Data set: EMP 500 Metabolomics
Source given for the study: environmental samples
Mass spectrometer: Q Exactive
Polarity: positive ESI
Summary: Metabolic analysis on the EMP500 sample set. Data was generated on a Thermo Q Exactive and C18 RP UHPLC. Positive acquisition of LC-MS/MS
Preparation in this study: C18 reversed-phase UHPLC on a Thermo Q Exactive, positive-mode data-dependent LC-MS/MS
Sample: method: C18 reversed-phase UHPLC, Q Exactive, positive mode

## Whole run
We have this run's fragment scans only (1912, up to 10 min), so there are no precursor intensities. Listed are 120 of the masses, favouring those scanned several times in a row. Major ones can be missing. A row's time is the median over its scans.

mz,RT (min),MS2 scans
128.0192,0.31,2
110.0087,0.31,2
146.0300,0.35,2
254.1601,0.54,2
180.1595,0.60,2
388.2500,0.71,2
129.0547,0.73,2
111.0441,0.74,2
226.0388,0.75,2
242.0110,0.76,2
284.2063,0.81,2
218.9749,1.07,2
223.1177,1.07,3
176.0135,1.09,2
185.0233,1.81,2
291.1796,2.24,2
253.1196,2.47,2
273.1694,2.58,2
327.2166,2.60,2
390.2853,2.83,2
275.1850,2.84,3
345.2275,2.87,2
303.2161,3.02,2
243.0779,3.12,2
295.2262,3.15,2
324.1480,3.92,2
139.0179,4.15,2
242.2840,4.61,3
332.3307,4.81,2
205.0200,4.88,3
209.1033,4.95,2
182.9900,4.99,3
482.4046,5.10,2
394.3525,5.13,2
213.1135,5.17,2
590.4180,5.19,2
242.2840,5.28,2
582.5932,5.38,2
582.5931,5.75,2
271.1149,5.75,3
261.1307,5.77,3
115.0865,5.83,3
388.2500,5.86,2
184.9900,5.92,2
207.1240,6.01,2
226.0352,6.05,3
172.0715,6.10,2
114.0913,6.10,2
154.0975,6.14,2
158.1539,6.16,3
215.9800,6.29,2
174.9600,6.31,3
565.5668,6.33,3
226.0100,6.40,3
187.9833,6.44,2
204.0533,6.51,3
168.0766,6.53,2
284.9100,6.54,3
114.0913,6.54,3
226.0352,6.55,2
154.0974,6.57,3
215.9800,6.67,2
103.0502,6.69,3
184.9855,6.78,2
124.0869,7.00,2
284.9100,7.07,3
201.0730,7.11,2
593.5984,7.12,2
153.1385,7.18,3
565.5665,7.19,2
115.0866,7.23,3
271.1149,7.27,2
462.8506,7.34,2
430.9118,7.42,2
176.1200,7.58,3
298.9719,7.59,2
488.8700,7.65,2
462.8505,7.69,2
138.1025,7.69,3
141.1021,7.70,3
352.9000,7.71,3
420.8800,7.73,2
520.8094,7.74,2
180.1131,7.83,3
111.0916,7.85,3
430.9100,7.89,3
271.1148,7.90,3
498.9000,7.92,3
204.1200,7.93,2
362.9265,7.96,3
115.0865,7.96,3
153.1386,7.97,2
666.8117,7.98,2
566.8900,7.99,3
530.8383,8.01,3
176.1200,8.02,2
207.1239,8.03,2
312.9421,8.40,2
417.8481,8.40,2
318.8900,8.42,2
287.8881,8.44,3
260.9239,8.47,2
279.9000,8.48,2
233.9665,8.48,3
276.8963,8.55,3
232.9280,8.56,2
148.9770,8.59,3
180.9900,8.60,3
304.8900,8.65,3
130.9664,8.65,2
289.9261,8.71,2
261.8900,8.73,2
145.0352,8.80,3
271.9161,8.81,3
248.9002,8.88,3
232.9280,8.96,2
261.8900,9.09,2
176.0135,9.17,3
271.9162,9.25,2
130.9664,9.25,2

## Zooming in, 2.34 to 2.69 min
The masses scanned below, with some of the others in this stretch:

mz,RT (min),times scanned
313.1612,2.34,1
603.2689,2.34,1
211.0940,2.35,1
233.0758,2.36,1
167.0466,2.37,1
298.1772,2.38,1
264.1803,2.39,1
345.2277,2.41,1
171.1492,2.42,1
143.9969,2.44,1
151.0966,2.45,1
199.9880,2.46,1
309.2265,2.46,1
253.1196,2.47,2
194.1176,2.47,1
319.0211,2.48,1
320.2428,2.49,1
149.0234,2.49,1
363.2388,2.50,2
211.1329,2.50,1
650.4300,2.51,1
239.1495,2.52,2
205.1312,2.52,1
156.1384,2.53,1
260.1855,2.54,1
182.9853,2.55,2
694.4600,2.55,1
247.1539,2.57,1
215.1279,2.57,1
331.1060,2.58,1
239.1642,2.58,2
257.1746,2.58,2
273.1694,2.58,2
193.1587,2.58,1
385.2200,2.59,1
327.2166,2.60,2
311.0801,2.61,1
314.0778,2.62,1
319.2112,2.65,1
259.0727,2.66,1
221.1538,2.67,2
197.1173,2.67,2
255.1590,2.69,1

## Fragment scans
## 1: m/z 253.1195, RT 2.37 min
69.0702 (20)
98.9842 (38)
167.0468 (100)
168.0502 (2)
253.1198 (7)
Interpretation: Best ion formula, uncertain: C10H22O5P+. Class: Organic phosphoric acids and derivatives.
Possible structures for C10H21O5P [M+H]+ (probability): CC(C)(CO)COP1(=O)OCC(C)(C)CO1 (in silico), p=0.14; CCC(OP1(=O)OCC(C)(C)CO1)C(C)O, p=0.07; something else, p=0.79
Peaks: 69.0702 C5H9+; 98.9842 H4O4P+; 167.0468 C5H12O4P+ (C5H10O lost); 253.1198 C10H22O5P+ precursor

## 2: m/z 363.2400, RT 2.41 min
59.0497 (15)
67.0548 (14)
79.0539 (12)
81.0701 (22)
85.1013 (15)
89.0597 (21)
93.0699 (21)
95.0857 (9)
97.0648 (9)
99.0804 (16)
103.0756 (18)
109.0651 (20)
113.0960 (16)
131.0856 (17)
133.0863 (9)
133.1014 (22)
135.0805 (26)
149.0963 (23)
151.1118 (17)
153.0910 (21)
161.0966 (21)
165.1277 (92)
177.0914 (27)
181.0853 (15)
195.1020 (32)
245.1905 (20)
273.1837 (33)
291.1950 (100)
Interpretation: C18H35O7+; most likely C18H34O7 as [M+H]+. No structure assigned.
Peaks: 59.0497 C3H7O+; 67.0548 C5H7+; 79.0539 C6H7+; 81.0701 C6H9+; 85.1013 C6H13+; 89.0597 C4H9O2+; 93.0699 C7H9+; 95.0857 C7H11+; 97.0648 C6H9O+; 99.0804 C6H11O+; 103.0756 C5H11O2+; 109.0651 C7H9O+; 113.0960 C7H13O+; 131.0856 C10H11+; 133.0863 C6H13O3+; 133.1014 C10H13+; 135.0805 C9H11O+; 149.0963 C10H13O+; 151.1118 C10H15O+; 153.0910 C9H13O2+; 161.0966 C11H13O+; 165.1277 C11H17O+; 177.0914 C11H13O2+; 181.0853 C10H13O3+; 195.1020 C11H15O3+; 245.1905 C17H25O+; 273.1837 C18H25O2+; 291.1950 C18H27O3+

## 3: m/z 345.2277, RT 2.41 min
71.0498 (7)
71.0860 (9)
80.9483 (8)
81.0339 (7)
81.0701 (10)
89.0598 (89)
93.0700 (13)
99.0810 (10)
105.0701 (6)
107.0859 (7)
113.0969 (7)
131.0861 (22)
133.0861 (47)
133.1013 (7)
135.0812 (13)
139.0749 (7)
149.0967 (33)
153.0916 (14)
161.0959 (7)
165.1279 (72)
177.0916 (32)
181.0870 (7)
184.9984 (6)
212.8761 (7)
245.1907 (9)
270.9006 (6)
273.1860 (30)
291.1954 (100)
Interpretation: Best ion formula, uncertain: C18H33O6+.
Possible structures for C18H32O6 [M+H]+ (probability): delta14-9-PhytoF, CCC(O)C=CC(O)C1CC(O)C(CCCCCCCC(=O)O)O1, p=0.18; FA 18:2+4O, CCC(O)C1CC(O)C(C=CC(O)CCCCCCCC(=O)O)O1, p=0.06; delta14-10-PhytoF, CCC(O)C=CC1OC(C(O)CCCCCCCC(=O)O)CC1O, p=0.05; something else, p=0.71
Peaks: 71.0498 C4H7O+; 71.0860 C5H11+; 81.0339 C5H5O+; 81.0701 C6H9+; 89.0598 C4H9O2+; 93.0700 C7H9+; 99.0810 C6H11O+; 105.0701 C8H9+; 107.0859 C8H11+; 113.0969 C7H13O+; 131.0861 C10H11+; 133.0861 C6H13O3+; 133.1013 C10H13+; 135.0812 C9H11O+; 139.0749 C8H11O2+; 149.0967 C10H13O+; 153.0916 C9H13O2+; 161.0959 C11H13O+; 165.1279 C11H17O+; 177.0916 C11H13O2+; 181.0870 C10H13O3+; 245.1907 C17H25O+; 273.1860 C18H25O2+; 291.1954 C18H27O3+ (3 H2O lost)

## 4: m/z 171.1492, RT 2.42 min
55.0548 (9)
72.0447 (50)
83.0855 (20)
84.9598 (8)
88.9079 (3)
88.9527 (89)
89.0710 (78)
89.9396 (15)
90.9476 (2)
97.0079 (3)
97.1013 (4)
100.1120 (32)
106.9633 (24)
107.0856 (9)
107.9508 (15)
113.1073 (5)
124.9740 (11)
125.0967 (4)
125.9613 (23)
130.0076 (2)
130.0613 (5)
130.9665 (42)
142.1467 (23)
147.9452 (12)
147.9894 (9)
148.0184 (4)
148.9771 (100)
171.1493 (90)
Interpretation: C9H19N2O+; most likely C9H18N2O as [M+H]+. No structure assigned. Some main peaks are unassigned, so the spectrum may be mixed.

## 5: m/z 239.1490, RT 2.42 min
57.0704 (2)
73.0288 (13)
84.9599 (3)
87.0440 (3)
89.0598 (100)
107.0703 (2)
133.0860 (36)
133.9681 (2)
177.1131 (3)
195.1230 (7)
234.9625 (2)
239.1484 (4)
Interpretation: Likely pentaethylene glycol, OCCOCCOCCOCCOCCO (C10H22O6, [M+H]+). Class: Organooxygen compounds.
Possible structures for C10H22O6 [M+H]+ (probability): pentaethylene glycol, OCCOCCOCCOCCOCCO, p=0.87; something else, p=0.13
Peaks: 73.0288 C3H5O2+; 89.0598 C4H9O2+; 133.0860 C6H13O3+; 195.1230 C8H19O5+ (C2H4O lost); 239.1484 C10H23O6+ precursor

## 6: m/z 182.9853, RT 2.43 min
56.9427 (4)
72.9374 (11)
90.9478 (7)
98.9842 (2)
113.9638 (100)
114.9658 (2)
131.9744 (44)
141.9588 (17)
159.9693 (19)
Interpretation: Reads as inorganic or metal-containing ion.

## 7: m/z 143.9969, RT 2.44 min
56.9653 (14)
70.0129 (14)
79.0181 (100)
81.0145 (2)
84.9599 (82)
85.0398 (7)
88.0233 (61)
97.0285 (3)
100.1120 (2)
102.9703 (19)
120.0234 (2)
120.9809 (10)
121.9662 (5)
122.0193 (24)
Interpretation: By mass alone: 79.0181 C5H3O+.

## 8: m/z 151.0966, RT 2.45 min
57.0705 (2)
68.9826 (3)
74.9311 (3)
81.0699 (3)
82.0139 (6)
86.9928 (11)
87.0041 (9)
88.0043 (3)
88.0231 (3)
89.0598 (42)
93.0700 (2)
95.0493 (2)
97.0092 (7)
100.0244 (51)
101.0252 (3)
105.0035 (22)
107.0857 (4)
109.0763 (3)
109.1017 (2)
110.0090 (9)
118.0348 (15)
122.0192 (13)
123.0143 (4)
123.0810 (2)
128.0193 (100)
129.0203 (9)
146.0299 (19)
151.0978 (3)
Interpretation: The ion is C6H15O4+. Some main peaks are unassigned, so the spectrum may be mixed.

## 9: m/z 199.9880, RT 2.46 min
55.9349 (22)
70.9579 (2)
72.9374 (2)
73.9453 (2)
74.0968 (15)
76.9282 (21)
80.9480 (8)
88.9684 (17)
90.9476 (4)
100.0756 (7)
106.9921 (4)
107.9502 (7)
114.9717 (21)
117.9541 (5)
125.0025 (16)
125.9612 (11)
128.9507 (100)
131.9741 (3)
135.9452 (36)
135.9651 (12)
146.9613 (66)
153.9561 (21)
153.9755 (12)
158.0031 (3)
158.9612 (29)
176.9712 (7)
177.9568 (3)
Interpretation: Reads as inorganic or metal-containing ion.

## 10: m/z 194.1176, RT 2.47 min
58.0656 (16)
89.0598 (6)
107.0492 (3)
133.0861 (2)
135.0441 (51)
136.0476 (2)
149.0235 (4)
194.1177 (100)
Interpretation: C11H16NO2+; most likely C11H16NO2 as [M]+. No structure assigned.
Possible structures for C11H16NO2 [M]+ (probability): (4-carboxyphenyl)methyl-trimethylazanium, C[N+](C)(C)Cc1ccc(C(=O)O)cc1, p=0.57; (3-carboxyphenyl)methyl-trimethylazanium, C[N+](C)(C)Cc1cccc(C(=O)O)c1, p=0.06; something else, p=0.37
Peaks: 58.0656 C3H8N+; 107.0492 C7H7O+ (C4H9NO lost); 135.0441 C8H7O2+ (C3H9N lost); 194.1177 C11H16NO2+ precursor

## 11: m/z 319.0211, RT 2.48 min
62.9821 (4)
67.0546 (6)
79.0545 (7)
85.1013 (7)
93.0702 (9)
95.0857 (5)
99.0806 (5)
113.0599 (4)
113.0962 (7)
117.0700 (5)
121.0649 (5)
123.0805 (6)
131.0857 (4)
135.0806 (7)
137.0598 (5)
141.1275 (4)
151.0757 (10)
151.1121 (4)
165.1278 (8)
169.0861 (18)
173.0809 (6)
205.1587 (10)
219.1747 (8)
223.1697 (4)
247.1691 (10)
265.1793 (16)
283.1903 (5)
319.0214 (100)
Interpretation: By mass alone: 135.0806 C9H11O+, 117.0700 C9H9+, 113.0599 C6H9O2+, 99.0806 C6H11O+, 95.0857 C7H11+, 93.0702 C7H9+, 85.1013 C6H13+, 79.0545 C6H7+, 67.0546 C5H7+.

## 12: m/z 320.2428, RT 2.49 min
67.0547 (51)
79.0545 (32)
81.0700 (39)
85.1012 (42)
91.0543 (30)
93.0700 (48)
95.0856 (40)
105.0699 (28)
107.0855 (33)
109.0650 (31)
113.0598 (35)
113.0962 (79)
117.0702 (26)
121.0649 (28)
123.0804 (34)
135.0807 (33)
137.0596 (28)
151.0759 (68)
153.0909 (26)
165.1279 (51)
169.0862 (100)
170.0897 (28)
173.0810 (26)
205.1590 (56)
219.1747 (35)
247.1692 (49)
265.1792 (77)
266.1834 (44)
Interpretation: Best ion formula, uncertain: C16H34NO5+. Another ion of the same compound would help confirm this.
Peaks: 67.0547 C5H7+; 79.0545 C6H7+; 81.0700 C6H9+; 85.1012 C6H13+; 91.0543 C7H7+; 93.0700 C7H9+; 95.0856 C7H11+; 105.0699 C8H9+; 107.0855 C8H11+; 109.0650 C7H9O+; 113.0598 C6H9O2+; 113.0962 C7H13O+; 117.0702 C9H9+; 121.0649 C8H9O+; 123.0804 C8H11O+; 135.0807 C9H11O+; 137.0596 C8H9O2+; 151.0759 C9H11O2+; 153.0909 C9H13O2+; 165.1279 C11H17O+; 169.0862 C9H13O3+; 173.0810 C8H13O4+; 205.1590 C14H21O+; 219.1747 C15H23O+

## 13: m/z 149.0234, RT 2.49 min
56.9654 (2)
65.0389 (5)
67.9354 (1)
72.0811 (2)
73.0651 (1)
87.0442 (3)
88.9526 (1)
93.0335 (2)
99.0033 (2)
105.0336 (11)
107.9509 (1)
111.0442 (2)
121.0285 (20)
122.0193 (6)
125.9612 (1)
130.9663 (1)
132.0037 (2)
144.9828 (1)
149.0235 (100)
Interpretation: The ion is C8H5O3+. A better scan would help confirm this.
Peaks: 65.0389 C5H5+ (C3O3 lost); 93.0335 C6H5O+ (C2O2 lost); 105.0336 C7H5O+ (CO2 lost); 121.0285 C7H5O2+ (CO lost); 149.0235 C8H5O3+ precursor

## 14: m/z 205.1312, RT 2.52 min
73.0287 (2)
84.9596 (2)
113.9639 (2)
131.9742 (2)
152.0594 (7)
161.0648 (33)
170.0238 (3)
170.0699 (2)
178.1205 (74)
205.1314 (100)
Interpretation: The ion is C10H18N2NaO+. A better scan would help confirm this.
Peaks: 178.1205 C9H17NNaO+ (HCN lost); 205.1314 C10H18N2NaO+ precursor

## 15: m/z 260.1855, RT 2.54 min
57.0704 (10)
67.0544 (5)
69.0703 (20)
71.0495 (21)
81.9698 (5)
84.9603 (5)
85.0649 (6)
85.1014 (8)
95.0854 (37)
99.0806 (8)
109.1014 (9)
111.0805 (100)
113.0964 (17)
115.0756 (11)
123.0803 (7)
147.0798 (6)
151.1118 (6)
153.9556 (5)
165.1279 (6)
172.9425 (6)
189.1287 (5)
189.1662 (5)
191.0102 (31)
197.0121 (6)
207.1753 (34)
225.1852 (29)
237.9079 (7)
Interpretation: Best ion formula, uncertain: C13H26NO4+.
Peaks: 57.0704 C4H9+; 67.0544 C5H7+; 69.0703 C5H9+; 71.0495 C4H7O+; 85.0649 C5H9O+; 85.1014 C6H13+; 95.0854 C7H11+; 99.0806 C6H11O+; 109.1014 C8H13+; 111.0805 C7H11O+; 113.0964 C7H13O+; 115.0756 C6H11O2+; 123.0803 C8H11O+; 147.0798 C10H11O+; 151.1118 C10H15O+; 165.1279 C11H17O+

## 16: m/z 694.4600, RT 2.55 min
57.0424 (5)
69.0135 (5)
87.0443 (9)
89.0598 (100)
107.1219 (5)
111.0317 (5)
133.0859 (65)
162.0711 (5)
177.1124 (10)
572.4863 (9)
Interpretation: C31H68NO15+; most likely C31H64O15 as [M+NH4]+. No structure assigned.
Peaks: 87.0443 C4H7O2+; 89.0598 C4H9O2+; 133.0859 C6H13O3+; 177.1124 C8H17O4+

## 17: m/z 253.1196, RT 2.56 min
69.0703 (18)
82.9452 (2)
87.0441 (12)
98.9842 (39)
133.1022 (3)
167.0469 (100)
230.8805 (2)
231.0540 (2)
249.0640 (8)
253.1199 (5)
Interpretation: Best ion formula, uncertain: C10H22O5P+.
Possible structures for C10H21O5P [M+H]+ (probability): CC(C)(CO)COP1(=O)OCC(C)(C)CO1 (in silico), p=0.14; CCC(OP1(=O)OCC(C)(C)CO1)C(C)O, p=0.07; something else, p=0.79
Peaks: 69.0703 C5H9+; 87.0441 C4H7O2+; 98.9842 H4O4P+; 167.0469 C5H12O4P+ (C5H10O lost); 253.1199 C10H22O5P+ precursor

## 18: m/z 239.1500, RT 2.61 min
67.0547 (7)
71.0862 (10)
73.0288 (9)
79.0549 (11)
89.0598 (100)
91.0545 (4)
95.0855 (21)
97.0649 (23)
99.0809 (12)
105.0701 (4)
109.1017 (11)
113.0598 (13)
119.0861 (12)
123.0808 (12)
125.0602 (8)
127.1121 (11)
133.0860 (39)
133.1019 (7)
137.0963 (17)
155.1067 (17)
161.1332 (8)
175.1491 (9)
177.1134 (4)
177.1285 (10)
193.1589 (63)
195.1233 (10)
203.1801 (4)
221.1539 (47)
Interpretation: [M+H]+ of C10H22O6; best candidate, uncertain: pentaethylene glycol, OCCOCCOCCOCCOCCO. A better scan would help confirm this.
Possible structures for C10H22O6 [M+H]+ (probability): pentaethylene glycol, OCCOCCOCCOCCOCCO, p=0.64; something else, p=0.36
Peaks: 67.0547 C5H7+; 71.0862 C5H11+; 73.0288 C3H5O2+; 79.0549 C6H7+; 89.0598 C4H9O2+; 91.0545 C7H7+; 95.0855 C7H11+; 97.0649 C6H9O+; 99.0809 C6H11O+; 105.0701 C8H9+; 109.1017 C8H13+; 113.0598 C6H9O2+; 119.0861 C9H11+; 123.0808 C8H11O+; 125.0602 C7H9O2+; 127.1121 C8H15O+; 133.0860 C6H13O3+; 137.0963 C9H13O+; 155.1067 C9H15O2+; 195.1233 C8H19O5+ (C2H4O lost)

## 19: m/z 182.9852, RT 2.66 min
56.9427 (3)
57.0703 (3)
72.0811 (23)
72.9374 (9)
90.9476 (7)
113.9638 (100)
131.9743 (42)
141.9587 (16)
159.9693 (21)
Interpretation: Reads as inorganic or metal-containing ion.

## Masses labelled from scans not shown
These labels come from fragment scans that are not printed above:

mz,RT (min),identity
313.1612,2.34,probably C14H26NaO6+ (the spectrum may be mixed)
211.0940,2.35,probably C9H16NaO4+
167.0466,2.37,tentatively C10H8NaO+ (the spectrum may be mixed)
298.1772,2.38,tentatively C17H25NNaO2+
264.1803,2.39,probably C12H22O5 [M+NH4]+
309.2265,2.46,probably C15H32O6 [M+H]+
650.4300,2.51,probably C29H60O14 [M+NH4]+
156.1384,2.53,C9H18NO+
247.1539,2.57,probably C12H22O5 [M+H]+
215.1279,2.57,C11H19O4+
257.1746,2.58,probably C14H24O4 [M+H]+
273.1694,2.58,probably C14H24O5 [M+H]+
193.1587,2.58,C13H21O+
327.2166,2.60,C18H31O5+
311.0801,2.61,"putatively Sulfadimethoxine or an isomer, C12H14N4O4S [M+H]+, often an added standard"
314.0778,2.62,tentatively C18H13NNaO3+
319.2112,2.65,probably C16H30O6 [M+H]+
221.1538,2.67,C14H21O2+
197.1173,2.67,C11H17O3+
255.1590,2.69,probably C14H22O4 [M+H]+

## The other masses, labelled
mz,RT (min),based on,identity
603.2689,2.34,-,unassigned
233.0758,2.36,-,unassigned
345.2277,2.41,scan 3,tentatively C18H33O6+
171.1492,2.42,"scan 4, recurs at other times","probably C9H18N2O [M+H]+ (the spectrum may be mixed) (perhaps background, or a peak's tail)"
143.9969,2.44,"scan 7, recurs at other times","unassigned (perhaps background, or a peak's tail)"
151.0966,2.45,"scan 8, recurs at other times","probably C6H15O4+ (the spectrum may be mixed) (perhaps background, or a peak's tail)"
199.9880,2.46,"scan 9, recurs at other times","probably an inorganic or metal-containing ion (perhaps background, or a peak's tail)"
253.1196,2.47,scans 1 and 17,tentatively C10H22O5P+
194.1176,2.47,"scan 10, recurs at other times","probably C11H16NO2 [M]+ (perhaps background, or a peak's tail)"
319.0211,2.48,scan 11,unassigned
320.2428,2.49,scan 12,tentatively C16H34NO5+
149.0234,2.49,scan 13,probably C8H5O3+
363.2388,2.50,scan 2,probably C18H34O7 [M+H]+
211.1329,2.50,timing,probably [M+H-2H2O]+ of the molecule that gives 247.1539 (C12H22O5)
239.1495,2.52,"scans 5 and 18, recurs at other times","likely pentaethylene glycol, C10H22O6 [M+H]+, usually a lab contaminant (perhaps background, or a peak's tail)"
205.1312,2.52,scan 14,probably C10H18N2NaO+
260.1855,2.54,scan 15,tentatively C13H26NO4+
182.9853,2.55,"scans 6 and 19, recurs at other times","probably an inorganic or metal-containing ion (perhaps background, or a peak's tail)"
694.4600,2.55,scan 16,probably C31H64O15 [M+NH4]+
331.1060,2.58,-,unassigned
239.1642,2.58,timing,probably [M+H-H2O]+ of the molecule that gives 257.1746 (C14H24O4)
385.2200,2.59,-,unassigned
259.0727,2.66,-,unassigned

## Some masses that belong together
- At 2.57 min, 2 masses probably come from one molecule, C12H22O5: 247.1539 [M+H]+ and 211.1329 [M+H-2H2O]+.
- At 2.58 min, 2 masses probably come from one molecule, C14H24O4: 257.1746 [M+H]+ and 239.1642 [M+H-H2O]+.